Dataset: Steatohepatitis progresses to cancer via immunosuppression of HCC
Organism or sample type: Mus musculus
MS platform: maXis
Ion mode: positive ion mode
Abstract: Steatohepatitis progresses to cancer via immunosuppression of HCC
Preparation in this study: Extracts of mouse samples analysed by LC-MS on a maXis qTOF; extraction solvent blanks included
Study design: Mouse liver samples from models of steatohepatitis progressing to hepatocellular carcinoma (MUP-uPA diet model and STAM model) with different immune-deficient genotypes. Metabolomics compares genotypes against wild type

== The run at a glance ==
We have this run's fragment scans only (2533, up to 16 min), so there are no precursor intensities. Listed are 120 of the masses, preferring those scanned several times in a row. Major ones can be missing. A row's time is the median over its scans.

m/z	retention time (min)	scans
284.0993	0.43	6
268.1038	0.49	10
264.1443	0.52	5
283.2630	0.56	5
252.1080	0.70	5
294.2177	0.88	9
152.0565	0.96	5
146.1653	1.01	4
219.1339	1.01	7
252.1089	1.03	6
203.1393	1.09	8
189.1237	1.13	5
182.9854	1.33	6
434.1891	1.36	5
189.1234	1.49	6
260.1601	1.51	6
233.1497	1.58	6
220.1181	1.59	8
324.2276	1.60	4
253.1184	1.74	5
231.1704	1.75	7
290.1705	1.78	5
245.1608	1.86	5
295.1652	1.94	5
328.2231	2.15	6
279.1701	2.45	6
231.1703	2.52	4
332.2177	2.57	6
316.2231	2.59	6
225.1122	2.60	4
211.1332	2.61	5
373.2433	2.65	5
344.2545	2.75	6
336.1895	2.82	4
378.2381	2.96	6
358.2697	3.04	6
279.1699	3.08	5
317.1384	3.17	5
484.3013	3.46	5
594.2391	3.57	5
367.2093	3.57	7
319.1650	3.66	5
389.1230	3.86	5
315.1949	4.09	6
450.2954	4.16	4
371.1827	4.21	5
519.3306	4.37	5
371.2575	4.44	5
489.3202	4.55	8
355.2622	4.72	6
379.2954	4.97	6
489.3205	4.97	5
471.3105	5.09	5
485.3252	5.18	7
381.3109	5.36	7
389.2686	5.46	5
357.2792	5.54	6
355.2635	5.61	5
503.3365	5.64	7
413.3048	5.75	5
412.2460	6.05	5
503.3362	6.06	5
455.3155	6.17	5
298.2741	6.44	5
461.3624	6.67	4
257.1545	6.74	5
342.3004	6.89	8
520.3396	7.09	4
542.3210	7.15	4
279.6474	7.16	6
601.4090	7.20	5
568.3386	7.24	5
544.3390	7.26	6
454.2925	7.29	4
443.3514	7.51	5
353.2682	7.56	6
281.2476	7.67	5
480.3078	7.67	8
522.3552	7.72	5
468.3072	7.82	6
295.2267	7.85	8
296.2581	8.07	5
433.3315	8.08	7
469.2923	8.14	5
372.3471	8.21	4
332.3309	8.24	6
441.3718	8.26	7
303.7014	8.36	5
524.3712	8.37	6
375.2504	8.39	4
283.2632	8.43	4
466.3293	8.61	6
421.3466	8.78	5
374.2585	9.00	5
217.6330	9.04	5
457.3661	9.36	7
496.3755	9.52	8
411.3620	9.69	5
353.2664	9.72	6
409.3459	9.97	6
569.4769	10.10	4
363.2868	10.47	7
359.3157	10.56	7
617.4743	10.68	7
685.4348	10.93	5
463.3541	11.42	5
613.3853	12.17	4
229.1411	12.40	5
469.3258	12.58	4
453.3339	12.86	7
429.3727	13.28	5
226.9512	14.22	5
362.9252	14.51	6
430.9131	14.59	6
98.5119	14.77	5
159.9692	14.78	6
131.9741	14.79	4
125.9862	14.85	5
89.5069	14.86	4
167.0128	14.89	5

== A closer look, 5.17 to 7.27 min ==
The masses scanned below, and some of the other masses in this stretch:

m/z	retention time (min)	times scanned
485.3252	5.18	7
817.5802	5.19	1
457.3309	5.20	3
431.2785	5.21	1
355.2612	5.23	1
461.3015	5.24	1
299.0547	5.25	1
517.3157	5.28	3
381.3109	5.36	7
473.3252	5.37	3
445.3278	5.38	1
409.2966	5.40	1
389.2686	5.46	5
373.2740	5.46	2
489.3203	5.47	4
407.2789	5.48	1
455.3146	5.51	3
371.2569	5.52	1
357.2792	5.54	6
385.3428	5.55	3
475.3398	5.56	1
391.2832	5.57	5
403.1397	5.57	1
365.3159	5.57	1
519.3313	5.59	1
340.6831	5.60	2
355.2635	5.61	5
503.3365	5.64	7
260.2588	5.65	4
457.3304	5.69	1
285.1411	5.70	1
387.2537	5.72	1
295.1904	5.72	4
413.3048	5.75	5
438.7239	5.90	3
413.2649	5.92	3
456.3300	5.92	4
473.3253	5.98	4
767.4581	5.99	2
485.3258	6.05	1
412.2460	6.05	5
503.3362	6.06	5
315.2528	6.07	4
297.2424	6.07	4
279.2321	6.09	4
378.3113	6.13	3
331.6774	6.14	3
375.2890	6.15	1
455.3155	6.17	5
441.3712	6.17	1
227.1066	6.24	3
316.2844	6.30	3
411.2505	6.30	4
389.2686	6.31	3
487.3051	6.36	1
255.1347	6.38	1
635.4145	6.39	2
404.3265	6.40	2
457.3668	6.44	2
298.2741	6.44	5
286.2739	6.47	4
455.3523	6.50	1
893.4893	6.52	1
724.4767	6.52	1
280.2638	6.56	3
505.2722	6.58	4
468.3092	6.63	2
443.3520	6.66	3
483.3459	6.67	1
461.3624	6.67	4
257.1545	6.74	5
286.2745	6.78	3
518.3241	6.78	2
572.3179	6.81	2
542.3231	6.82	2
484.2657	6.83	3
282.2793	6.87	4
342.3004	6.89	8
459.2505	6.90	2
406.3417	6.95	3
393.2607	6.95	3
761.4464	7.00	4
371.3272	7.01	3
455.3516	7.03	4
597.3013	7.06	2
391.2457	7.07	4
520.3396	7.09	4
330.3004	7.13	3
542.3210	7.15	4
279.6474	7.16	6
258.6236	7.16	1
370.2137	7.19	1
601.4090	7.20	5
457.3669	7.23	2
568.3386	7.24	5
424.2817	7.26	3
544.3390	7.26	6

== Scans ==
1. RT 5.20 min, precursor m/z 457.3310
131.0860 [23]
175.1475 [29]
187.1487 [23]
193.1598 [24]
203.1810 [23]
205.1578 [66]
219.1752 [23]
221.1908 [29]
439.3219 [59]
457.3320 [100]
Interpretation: C29H45O4+; most likely C29H44O4 as [M+H]+. No structure assigned. Confidence 0.73.
Peaks:
  131.0860 C10H11+
  175.1475 C13H19+
  187.1487 C14H19+
  193.1598 C13H21O+
  203.1810 C15H23+
  205.1578 C14H21O+
  219.1752 C15H23O+
  221.1908 C15H25O+
  439.3219 C29H43O3+ loss of H2O
  457.3320 precursor

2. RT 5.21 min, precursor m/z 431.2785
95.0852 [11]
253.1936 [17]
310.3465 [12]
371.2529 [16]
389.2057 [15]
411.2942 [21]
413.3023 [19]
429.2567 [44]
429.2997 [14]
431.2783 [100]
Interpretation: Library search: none. No confident formula.

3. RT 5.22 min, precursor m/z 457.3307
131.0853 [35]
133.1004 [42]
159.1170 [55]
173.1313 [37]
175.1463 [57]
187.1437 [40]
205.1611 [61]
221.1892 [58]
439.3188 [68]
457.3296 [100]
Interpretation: C29H45O4+; most likely C29H44O4 as [M+H]+. No structure assigned. Confidence 0.84.
Peaks:
  131.0853 C10H11+
  133.1004 C10H13+
  159.1170 C12H15+
  173.1313 C13H17+
  175.1463 C13H19+
  221.1892 C15H25O+
  439.3188 C29H43O3+ loss of H2O
  457.3296 precursor
Possible structures for C29H44O4 [M+H]+ (probability):
  30-Norhederagenin, C=C1CCC2(C(=O)O)CCC3(C)C(=CCC4C5(C)CCC(O)C(C)(CO)C5CCC43C)C2C1 0.27
  CC1=C2C3=CCC4C5(C)CC(O)C(O)C(C)C5CCC4(C)C3(C)CCC2(C(=O)O)CCC1C 0.06
  something else 0.67

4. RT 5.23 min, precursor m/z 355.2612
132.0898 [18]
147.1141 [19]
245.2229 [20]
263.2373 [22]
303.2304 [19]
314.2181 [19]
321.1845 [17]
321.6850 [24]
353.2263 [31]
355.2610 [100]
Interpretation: Best ion formula, uncertain: C24H35O2+. A better scan would help confirm this. Some main peaks are unassigned, so the spectrum may be mixed.

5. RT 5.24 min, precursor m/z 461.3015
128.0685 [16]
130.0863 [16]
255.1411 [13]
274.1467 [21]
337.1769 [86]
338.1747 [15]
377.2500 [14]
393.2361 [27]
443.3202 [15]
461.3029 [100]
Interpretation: Best ion formula, uncertain: C29H42NaO3+. Another ion of the same compound would help confirm this.

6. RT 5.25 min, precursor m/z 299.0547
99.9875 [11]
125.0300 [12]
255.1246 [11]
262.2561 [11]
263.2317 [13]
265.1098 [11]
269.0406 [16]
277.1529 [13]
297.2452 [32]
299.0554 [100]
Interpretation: Best ion formula, uncertain: C16H11O6+. A better scan would help confirm this.

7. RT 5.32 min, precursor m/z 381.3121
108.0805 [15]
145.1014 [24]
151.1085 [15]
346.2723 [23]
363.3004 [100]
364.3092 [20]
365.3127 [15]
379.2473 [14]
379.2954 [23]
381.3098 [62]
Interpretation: C22H41N2O3+; most likely C22H40N2O3 as [M+H]+. No structure assigned. A better scan would help confirm this. Confidence 0.73.
Peaks:
  108.0805 C7H10N+
  145.1014 C11H13+
  151.1085 C5H15N2O3+
  346.2723 C22H36NO2+ loss of H2O + NH3
  363.3004 C22H39N2O2+ loss of H2O
  381.3098 precursor

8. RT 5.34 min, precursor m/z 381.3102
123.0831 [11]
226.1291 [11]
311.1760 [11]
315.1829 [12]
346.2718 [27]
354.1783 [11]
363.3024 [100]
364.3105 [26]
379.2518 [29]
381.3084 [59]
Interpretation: Best ion formula, uncertain: C22H41N2O3+. Confidence 0.57.
Peaks:
  346.2718 C22H36NO2+ loss of H2O + NH3
  363.3024 C22H39N2O2+ loss of H2O
  381.3084 precursor

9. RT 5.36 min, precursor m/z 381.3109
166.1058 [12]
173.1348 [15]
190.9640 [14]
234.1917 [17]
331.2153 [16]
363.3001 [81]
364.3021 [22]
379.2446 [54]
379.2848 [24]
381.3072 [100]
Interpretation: Best ion formula, uncertain: C22H41N2O3+.

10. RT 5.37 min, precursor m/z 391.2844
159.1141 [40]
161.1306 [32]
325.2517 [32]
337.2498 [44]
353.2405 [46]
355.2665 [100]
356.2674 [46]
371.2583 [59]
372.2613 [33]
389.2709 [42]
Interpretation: Composition C24H39O4+; not identified further.

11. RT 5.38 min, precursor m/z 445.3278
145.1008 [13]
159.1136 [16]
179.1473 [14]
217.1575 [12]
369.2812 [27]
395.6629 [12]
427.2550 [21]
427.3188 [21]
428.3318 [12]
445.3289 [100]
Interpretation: Best ion formula, uncertain: C28H45O4+. A better scan would help confirm this.

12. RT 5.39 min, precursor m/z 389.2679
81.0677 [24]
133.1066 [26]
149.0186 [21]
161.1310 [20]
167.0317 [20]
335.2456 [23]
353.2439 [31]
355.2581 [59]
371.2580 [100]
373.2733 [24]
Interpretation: Best ion formula, uncertain: C24H37O4+. Some main peaks are unassigned, so the spectrum may be mixed.

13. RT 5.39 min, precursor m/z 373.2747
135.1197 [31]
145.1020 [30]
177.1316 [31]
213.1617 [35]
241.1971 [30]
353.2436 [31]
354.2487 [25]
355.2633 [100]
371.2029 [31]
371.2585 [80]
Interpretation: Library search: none. Formula candidates: C24H37O3+ 0.89. Assuming C24H37O3+: fragment formulas: 355.2633 C24H35O2+, 241.1971 C18H25+, 213.1617 C16H21+, 145.1020 C11H13+. Losses from the precursor: H2O to 355.2633.

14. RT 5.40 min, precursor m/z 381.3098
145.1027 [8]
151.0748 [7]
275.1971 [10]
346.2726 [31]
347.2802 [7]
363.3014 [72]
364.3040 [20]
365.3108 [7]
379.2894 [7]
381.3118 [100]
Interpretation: Best ion formula, uncertain: C22H41N2O3+. Confidence 0.82.
Peaks:
  145.1027 C11H13+
  151.0748 C9H11O2+
  346.2726 C22H36NO2+ loss of H2O + NH3
  363.3014 C22H39N2O2+ loss of H2O
  381.3118 precursor

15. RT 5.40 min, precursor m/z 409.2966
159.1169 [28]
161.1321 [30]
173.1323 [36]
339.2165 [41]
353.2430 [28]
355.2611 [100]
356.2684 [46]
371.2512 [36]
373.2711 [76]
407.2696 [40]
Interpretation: Best ion formula, uncertain: C24H41O5+. Confidence 0.86. Likely class: Steroids and steroid derivatives.
Peaks:
  159.1169 C12H15+
  161.1321 C12H17+
  173.1323 C13H17+
  339.2165 C19H31O5+ loss of C5H10
  355.2611 C24H35O2+ loss of 3 H2O
  373.2711 C24H37O3+ loss of 2 H2O
Possible structures for C24H40O5 [M+H]+ (probability):
  Muricholic acid, CC(CCC(=O)O)C1CCC2C3C(O)C(O)C4CC(O)CCC4(C)C3CCC12C 0.09
  1,3,12-Trihydroxycholan-24-oic acid, CC(CCC(=O)O)C1CCC2C3CCC4CC(O)CC(O)C4(C)C3CC(O)C12C 0.06
  cholic acid, CC(CCC(=O)O)C1CCC2C3C(O)CC4CC(O)CCC4(C)C3CC(O)C12C 0.04
  1beta,3alpha,7alpha-Trihydroxy-5beta-cholan-24-oic Acid, CC(CCC(=O)O)C1CCC2C3C(O)CC4CC(O)CC(O)C4(C)C3CCC12C 0.04
  something else 0.77

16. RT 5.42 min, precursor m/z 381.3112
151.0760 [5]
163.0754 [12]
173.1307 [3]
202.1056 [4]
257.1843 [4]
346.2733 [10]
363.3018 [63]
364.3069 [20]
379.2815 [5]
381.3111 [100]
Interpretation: Best ion formula, uncertain: C22H41N2O3+. A better scan would help confirm this. Confidence 0.85.
Peaks:
  151.0760 C9H11O2+
  163.0754 C10H11O2+
  173.1307 C13H17+
  257.1843 C13H25N2O3+ loss of C9H16
  346.2733 C22H36NO2+ loss of H2O + NH3
  363.3018 C22H39N2O2+ loss of H2O
  381.3111 precursor

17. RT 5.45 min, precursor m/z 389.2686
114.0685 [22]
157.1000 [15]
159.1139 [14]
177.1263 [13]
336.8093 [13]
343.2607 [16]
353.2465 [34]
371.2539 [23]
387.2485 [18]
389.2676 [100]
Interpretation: Best ion formula, uncertain: C24H37O4+.

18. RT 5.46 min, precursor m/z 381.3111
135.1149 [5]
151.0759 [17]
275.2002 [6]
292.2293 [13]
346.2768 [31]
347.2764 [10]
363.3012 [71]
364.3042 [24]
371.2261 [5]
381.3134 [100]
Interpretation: Best ion formula, uncertain: C22H41N2O3+. Confidence 0.82.
Peaks:
  151.0759 C9H11O2+
  292.2293 C18H30NO2+ loss of C4H11NO
  346.2768 C22H36NO2+ loss of H2O + NH3
  363.3012 C22H39N2O2+ loss of H2O
  381.3134 precursor

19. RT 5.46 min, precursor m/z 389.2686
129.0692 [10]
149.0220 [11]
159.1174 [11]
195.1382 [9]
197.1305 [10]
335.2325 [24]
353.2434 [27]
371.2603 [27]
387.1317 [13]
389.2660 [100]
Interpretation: Composition C24H37O4+; not identified further.

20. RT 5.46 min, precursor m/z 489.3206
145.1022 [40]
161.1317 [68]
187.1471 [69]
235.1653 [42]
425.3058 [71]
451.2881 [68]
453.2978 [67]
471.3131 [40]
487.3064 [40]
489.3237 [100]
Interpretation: [M+H]+ of C29H44O6; best candidate, uncertain: CC1(C)CCC2(C(=O)O)CCC3=C(CCC4C3(C)CCC3C4(C)CC(O)C(O)C3(C)C(=O)O)C2C1. Confidence 0.52.
Peaks:
  145.1022 C11H13+
  161.1317 C12H17+
  187.1471 C14H19+
  425.3058 C28H41O3+ loss of CH2O2 + H2O
  453.2978 C29H41O4+ loss of 2 H2O
  471.3131 C29H43O5+ loss of H2O
  489.3237 precursor
Possible structures for C29H44O6 [M+H]+ (probability):
  CC1(C)CCC2(C(=O)O)CCC3=C(CCC4C3(C)CCC3C4(C)CC(O)C(O)C3(C)C(=O)O)C2C1 0.52
  CC1CC(O)C2(C(=O)O)CCC3(C)C(=CCC4C56COC(O)(OC5)C(C)(C)C6CCC43C)C2C1C 0.04
  something else 0.44

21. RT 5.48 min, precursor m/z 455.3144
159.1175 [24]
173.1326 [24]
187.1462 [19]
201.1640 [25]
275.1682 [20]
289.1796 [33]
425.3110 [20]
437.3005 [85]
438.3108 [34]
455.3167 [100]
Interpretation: Best ion formula, uncertain: C29H43O4+. Confidence 0.80.
Peaks:
  159.1175 C12H15+
  173.1326 C13H17+
  187.1462 C14H19+
  201.1640 C15H21+
  289.1796 C18H25O3+ loss of C11H18O
  437.3005 C29H41O3+ loss of H2O
  455.3167 precursor

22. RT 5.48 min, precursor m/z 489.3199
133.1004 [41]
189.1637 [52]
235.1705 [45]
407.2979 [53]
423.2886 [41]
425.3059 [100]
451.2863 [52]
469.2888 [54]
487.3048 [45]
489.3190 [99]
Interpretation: Best ion formula, uncertain: C29H45O6+. Confidence 0.89.
Peaks:
  133.1004 C10H13+
  189.1637 C14H21+
  235.1705 C15H23O2+
  407.2979 C28H39O2+
  423.2886 C28H39O3+
  425.3059 C28H41O3+ loss of CH2O2 + H2O
  489.3190 precursor

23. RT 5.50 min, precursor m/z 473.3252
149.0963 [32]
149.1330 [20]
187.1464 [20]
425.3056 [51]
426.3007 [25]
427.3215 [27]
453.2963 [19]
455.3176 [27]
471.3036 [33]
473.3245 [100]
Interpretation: Best ion formula, uncertain: C29H45O5+. Confidence 0.83.
Peaks:
  149.0963 C10H13O+
  149.1330 C11H17+
  187.1464 C14H19+
  425.3056 C28H41O3+ loss of CH4O2
  427.3215 C28H43O3+ loss of CH2O2
  455.3176 C29H43O4+ loss of H2O
  473.3245 precursor

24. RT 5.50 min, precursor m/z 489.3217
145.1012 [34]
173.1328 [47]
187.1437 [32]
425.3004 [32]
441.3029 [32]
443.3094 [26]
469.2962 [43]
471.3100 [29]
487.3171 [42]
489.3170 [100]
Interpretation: Best ion formula, uncertain: C29H45O6+.

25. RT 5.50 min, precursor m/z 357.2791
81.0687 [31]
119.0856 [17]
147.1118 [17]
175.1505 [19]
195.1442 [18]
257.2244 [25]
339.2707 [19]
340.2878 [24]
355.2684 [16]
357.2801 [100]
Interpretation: Best ion formula, uncertain: C24H37O2+.

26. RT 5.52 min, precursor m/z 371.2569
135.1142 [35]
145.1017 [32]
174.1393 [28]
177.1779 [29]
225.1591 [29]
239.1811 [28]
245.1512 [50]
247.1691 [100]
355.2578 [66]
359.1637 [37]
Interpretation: Composition C24H35O3+; not identified further. A better scan would help confirm this.

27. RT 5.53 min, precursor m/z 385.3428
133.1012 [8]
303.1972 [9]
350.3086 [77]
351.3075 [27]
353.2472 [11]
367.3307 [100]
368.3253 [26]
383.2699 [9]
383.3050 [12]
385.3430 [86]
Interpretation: Best ion formula, uncertain: C22H45N2O3+. Confidence 0.57.
Peaks:
  133.1012 C10H13+
  350.3086 C22H40NO2+ loss of H2O + NH3
  367.3307 C22H43N2O2+ loss of H2O
  385.3430 precursor

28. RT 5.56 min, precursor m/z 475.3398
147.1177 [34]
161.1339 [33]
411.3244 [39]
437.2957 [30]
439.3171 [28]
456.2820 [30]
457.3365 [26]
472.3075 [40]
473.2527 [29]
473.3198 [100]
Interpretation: Composition C29H47O5+; not identified further. A better scan would help confirm this. Some main peaks are unassigned, so the spectrum may be mixed.

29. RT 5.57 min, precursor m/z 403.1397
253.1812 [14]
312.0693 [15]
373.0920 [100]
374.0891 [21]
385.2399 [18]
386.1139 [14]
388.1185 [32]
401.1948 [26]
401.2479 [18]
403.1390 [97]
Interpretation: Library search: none. No confident formula. Losses from the precursor: NH3 to 386.1139.

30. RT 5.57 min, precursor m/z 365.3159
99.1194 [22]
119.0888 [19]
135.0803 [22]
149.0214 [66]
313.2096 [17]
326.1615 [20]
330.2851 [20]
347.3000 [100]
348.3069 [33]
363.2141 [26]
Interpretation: Best ion formula, uncertain: C22H41N2O2+. A better scan would help confirm this. Some main peaks are unassigned, so the spectrum may be mixed.

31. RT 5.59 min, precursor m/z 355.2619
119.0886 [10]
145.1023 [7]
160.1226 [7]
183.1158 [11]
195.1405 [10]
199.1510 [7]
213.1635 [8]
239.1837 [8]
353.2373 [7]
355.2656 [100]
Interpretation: Best ion formula, uncertain: C24H35O2+.

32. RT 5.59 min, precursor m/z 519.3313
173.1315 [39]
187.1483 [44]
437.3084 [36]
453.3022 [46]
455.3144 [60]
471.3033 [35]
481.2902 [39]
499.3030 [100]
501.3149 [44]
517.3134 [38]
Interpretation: Best ion formula, uncertain: C30H47O7+. Confidence 0.86.
Peaks:
  173.1315 C13H17+
  187.1483 C14H19+
  437.3084 C29H41O3+
  453.3022 C29H41O4+
  455.3144 C29H43O4+ loss of CH2O2 + H2O
Possible structures for C30H46O7 [M+H]+ (probability):
  Presenegenin, CC1(C)CCC2(C(=O)O)CCC3(CO)C(=CCC4C5(C)CC(O)C(O)C(C)(C(=O)O)C5CCC43C)C2C1 0.14
  Corosin, CC1CCC2(C(=O)O)CCC3(C)C(=CCC4C5(C)CC(O)C(O)C(C)(C(=O)O)C5CCC43C)C2C1(C)O 0.06
  CC1(C)CCC2(C(=O)O)CCC3(C)C(=CCC4C5(C)CC(O)C(O)C(C)(C(=O)O)C5CCC43C)C2C1O 0.05
  something else 0.75

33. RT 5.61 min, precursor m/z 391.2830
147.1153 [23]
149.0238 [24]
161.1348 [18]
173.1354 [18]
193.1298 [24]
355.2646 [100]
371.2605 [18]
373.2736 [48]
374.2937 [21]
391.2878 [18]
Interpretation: Composition C24H39O4+; not identified further.

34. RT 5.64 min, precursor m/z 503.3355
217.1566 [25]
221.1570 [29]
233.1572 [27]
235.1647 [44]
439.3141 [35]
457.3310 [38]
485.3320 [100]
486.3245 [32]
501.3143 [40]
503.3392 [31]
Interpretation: Best ion formula, uncertain: C30H47O6+.

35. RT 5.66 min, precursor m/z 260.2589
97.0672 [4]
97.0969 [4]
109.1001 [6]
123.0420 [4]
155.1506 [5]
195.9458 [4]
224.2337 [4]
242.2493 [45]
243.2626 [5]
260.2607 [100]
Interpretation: C15H34NO2+; most likely C15H33NO2 as [M+H]+. No structure assigned. Confidence 0.80.
Peaks:
  109.1001 C8H13+
  242.2493 C15H32NO+ loss of H2O
  260.2607 precursor

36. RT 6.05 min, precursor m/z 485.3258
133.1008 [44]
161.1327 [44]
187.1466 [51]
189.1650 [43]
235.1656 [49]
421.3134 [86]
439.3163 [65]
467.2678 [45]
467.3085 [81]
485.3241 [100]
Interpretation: Composition C30H45O5+; not identified further. Confidence 0.97.
Peaks:
  133.1008 C10H13+
  161.1327 C12H17+
  187.1466 C14H19+
  189.1650 C14H21+
  421.3134 C29H41O2+ loss of CH2O2 + H2O
  439.3163 C29H43O3+ loss of CH2O2
  485.3241 precursor

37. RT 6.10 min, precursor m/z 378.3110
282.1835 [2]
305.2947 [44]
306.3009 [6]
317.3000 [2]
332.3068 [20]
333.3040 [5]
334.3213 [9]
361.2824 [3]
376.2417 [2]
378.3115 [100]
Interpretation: C22H40N3O2+; most likely C22H39N3O2 as [M+H]+. No structure assigned. Confidence 0.93.
Peaks:
  305.2947 C20H37N2+ loss of C2H3NO2
  332.3068 C21H38N3+ loss of CH2O2
  334.3213 C21H40N3+ loss of CO2
  361.2824 C22H37N2O2+ loss of NH3
  378.3115 precursor
Possible structures for C22H39N3O2 [M+H]+ (probability):
  CCCCCCCCCCCCCCCC1NC(C(=O)O)Cc2[nH]cnc21 (in silico) 0.19
  something else 0.81

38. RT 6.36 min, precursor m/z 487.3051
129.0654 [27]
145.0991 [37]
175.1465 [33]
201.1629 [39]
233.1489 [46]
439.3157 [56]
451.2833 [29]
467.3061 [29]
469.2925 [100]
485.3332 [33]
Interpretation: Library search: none. Formula candidates: C24H43N2O8+ 0.09. Losses from the precursor: H2O to 469.2925, 2 H2O to 451.2833.

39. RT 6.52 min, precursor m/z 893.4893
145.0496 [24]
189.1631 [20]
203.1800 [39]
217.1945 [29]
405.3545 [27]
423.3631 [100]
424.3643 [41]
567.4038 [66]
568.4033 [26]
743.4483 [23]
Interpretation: C47H73O16+; most likely C47H72O16 as [M+H]+. No structure assigned. Confidence 0.84.
Peaks:
  145.0496 C6H9O4+
  189.1631 C14H21+
  203.1800 C15H23+
  217.1945 C16H25+
  423.3631 C30H47O+
  567.4038 C36H55O5+
Possible structures for C47H72O16 [M+H]+ (probability):
  Soyasaponin gamma-A, CC1=C(O)C(=O)CC(OC2CC(C)(C)CC3C4=CCC5C6(C)CCC(OC7OC(C(=O)O)C(O)C(O)C7OC7OCC(O)C(O)C7O)C(C)(CO)C6CCC5(C)C4(C)CCC23C)O1 0.45
  something else 0.55

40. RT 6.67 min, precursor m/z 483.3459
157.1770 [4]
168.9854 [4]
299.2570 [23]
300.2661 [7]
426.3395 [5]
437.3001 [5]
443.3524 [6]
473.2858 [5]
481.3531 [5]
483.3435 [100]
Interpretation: Best ion formula, uncertain: C29H48NaO4+. Another ion of the same compound would help confirm this.

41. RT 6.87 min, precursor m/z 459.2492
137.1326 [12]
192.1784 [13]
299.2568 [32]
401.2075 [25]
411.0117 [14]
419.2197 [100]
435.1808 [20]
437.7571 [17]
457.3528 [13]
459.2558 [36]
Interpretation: Best ion formula, uncertain: C23H40O7P+. Another ion of the same compound would help confirm this. Confidence 0.71.
Peaks:
  137.1326 C10H17+
  299.2568 C18H35O3+ loss of C5H5O4P
  401.2075 C20H34O6P+ loss of C3H6O
  419.2197 C20H36O7P+ loss of C3H4
  459.2558 precursor

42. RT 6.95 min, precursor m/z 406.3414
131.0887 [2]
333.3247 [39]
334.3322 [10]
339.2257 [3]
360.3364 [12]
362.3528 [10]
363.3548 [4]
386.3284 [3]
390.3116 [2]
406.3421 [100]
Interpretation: C24H44N3O2+; most likely C24H43N3O2 as [M+H]+. No structure assigned. Confidence 0.94. Likely class: Carboxylic acids and derivatives.
Peaks:
  333.3247 C22H41N2+ loss of C2H3NO2
  360.3364 C23H42N3+ loss of CH2O2
  362.3528 C23H44N3+ loss of CO2
  390.3116 C23H40N3O2+ loss of CH4
  406.3421 precursor

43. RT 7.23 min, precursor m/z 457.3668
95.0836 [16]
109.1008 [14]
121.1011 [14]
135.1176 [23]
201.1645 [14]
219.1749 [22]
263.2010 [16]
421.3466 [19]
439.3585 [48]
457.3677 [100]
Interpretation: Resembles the [M+H]+ spectrum of 2a-Acetoxy-3,22-stictandione (CC(=O)OC1CC2(C)C(CCC3(C)C2CCC2C4(C)CCC(C)(C)C(=O)C4CCC23C)C(C)(C)C1=O, m/z 499.3782); the precursor differs by -C2H2O. That gives C30H48O3 ([M+H]+). Treat the relationship as a lead only.
Peaks:
  109.1008 C8H13+
  121.1011 C9H13+
  135.1176 C10H15+
  201.1645 C15H21+
  219.1749 C15H23O+
  421.3466 C30H45O+ loss of 2 H2O
  439.3585 C30H47O2+ loss of H2O
  457.3677 precursor

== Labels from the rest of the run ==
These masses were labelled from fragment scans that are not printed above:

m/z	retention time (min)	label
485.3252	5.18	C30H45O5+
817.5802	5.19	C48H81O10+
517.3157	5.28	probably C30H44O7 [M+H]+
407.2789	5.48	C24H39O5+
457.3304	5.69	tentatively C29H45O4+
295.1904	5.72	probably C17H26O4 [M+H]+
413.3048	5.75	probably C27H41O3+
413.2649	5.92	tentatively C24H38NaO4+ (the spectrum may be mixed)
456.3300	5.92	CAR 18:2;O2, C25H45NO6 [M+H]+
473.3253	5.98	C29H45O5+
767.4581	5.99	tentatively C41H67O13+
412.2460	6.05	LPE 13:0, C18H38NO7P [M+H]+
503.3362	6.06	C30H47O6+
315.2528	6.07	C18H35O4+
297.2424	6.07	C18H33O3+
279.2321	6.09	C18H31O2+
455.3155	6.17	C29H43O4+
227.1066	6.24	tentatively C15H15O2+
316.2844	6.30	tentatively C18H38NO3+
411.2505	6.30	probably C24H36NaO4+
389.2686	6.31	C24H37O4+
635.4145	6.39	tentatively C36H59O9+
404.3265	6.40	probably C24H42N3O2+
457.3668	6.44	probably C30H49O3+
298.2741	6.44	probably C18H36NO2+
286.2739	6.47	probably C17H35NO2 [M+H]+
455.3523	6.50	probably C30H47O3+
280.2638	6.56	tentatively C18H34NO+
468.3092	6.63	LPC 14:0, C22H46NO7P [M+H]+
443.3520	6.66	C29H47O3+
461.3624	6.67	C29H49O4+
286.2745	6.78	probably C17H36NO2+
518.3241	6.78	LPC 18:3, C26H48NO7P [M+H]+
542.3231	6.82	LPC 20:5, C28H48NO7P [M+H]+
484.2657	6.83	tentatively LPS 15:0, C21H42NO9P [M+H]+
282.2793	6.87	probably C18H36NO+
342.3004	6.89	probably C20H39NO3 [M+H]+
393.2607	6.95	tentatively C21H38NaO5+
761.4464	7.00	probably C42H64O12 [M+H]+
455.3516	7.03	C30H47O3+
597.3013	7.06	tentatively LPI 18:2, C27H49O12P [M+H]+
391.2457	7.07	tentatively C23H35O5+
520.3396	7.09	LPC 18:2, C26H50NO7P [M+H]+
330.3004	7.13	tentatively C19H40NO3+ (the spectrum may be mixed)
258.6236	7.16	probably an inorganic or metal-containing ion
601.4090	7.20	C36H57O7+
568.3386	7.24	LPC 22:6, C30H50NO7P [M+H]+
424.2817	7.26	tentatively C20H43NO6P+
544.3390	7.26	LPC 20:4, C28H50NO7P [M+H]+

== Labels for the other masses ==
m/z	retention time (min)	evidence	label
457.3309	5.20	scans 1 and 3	probably C29H44O4 [M+H]+
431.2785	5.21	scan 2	unlabelled
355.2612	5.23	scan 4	tentatively C24H35O2+ (the spectrum may be mixed)
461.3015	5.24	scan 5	tentatively C29H42NaO3+
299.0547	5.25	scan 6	tentatively C16H11O6+
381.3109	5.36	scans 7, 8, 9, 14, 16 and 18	probably C22H40N2O3 [M+H]+
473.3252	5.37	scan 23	tentatively C29H45O5+
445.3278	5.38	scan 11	tentatively C28H45O4+
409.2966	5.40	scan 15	tentatively C24H41O5+
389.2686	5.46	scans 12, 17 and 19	tentatively C24H37O4+ (the spectrum may be mixed)
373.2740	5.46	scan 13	unlabelled
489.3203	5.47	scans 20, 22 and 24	tentatively CC1(C)CCC2(C(=O)O)CCC3=C(CCC4C3(C)CCC3C4(C)CC(O)C(O)C3(C)C(=O)O)C2C1, C29H44O6 [M+H]+
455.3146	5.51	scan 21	tentatively C29H43O4+
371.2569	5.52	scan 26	probably C24H35O3+
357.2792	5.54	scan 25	tentatively C24H37O2+
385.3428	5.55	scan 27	tentatively C22H45N2O3+
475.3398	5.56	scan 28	probably C29H47O5+ (the spectrum may be mixed)
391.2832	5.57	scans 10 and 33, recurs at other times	probably C24H39O4+ (perhaps background, or a peak's tail)
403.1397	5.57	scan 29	unlabelled
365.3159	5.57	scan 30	tentatively C22H41N2O2+ (the spectrum may be mixed)
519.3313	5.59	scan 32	tentatively C30H47O7+
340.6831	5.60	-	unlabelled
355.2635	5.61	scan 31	tentatively C24H35O2+
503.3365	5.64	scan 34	tentatively C30H47O6+
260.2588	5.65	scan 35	probably C15H33NO2 [M+H]+
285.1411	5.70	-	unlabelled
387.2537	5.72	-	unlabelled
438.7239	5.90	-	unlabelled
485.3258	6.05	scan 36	C30H45O5+
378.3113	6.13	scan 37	probably C22H39N3O2 [M+H]+
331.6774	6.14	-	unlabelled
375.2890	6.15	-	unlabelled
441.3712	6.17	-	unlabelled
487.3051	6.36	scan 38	unlabelled
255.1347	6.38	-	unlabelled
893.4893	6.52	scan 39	probably C47H72O16 [M+H]+
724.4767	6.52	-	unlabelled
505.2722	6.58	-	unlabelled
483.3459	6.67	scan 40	tentatively C29H48NaO4+
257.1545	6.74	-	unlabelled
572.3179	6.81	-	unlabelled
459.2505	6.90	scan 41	tentatively C23H40O7P+
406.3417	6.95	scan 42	probably C24H43N3O2 [M+H]+
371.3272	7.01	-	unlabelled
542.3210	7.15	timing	probably [M+Na]+ of the molecule that gives 520.3396 (LPC 18:2)
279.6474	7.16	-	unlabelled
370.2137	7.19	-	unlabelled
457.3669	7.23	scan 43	probably C30H48O3 [M+H]+

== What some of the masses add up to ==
- At 7.09 min, 2 masses probably come from one molecule, LPC 18:2 (C26H50NO7P): 520.3396 [M+H]+ and 542.3210 [M+Na]+.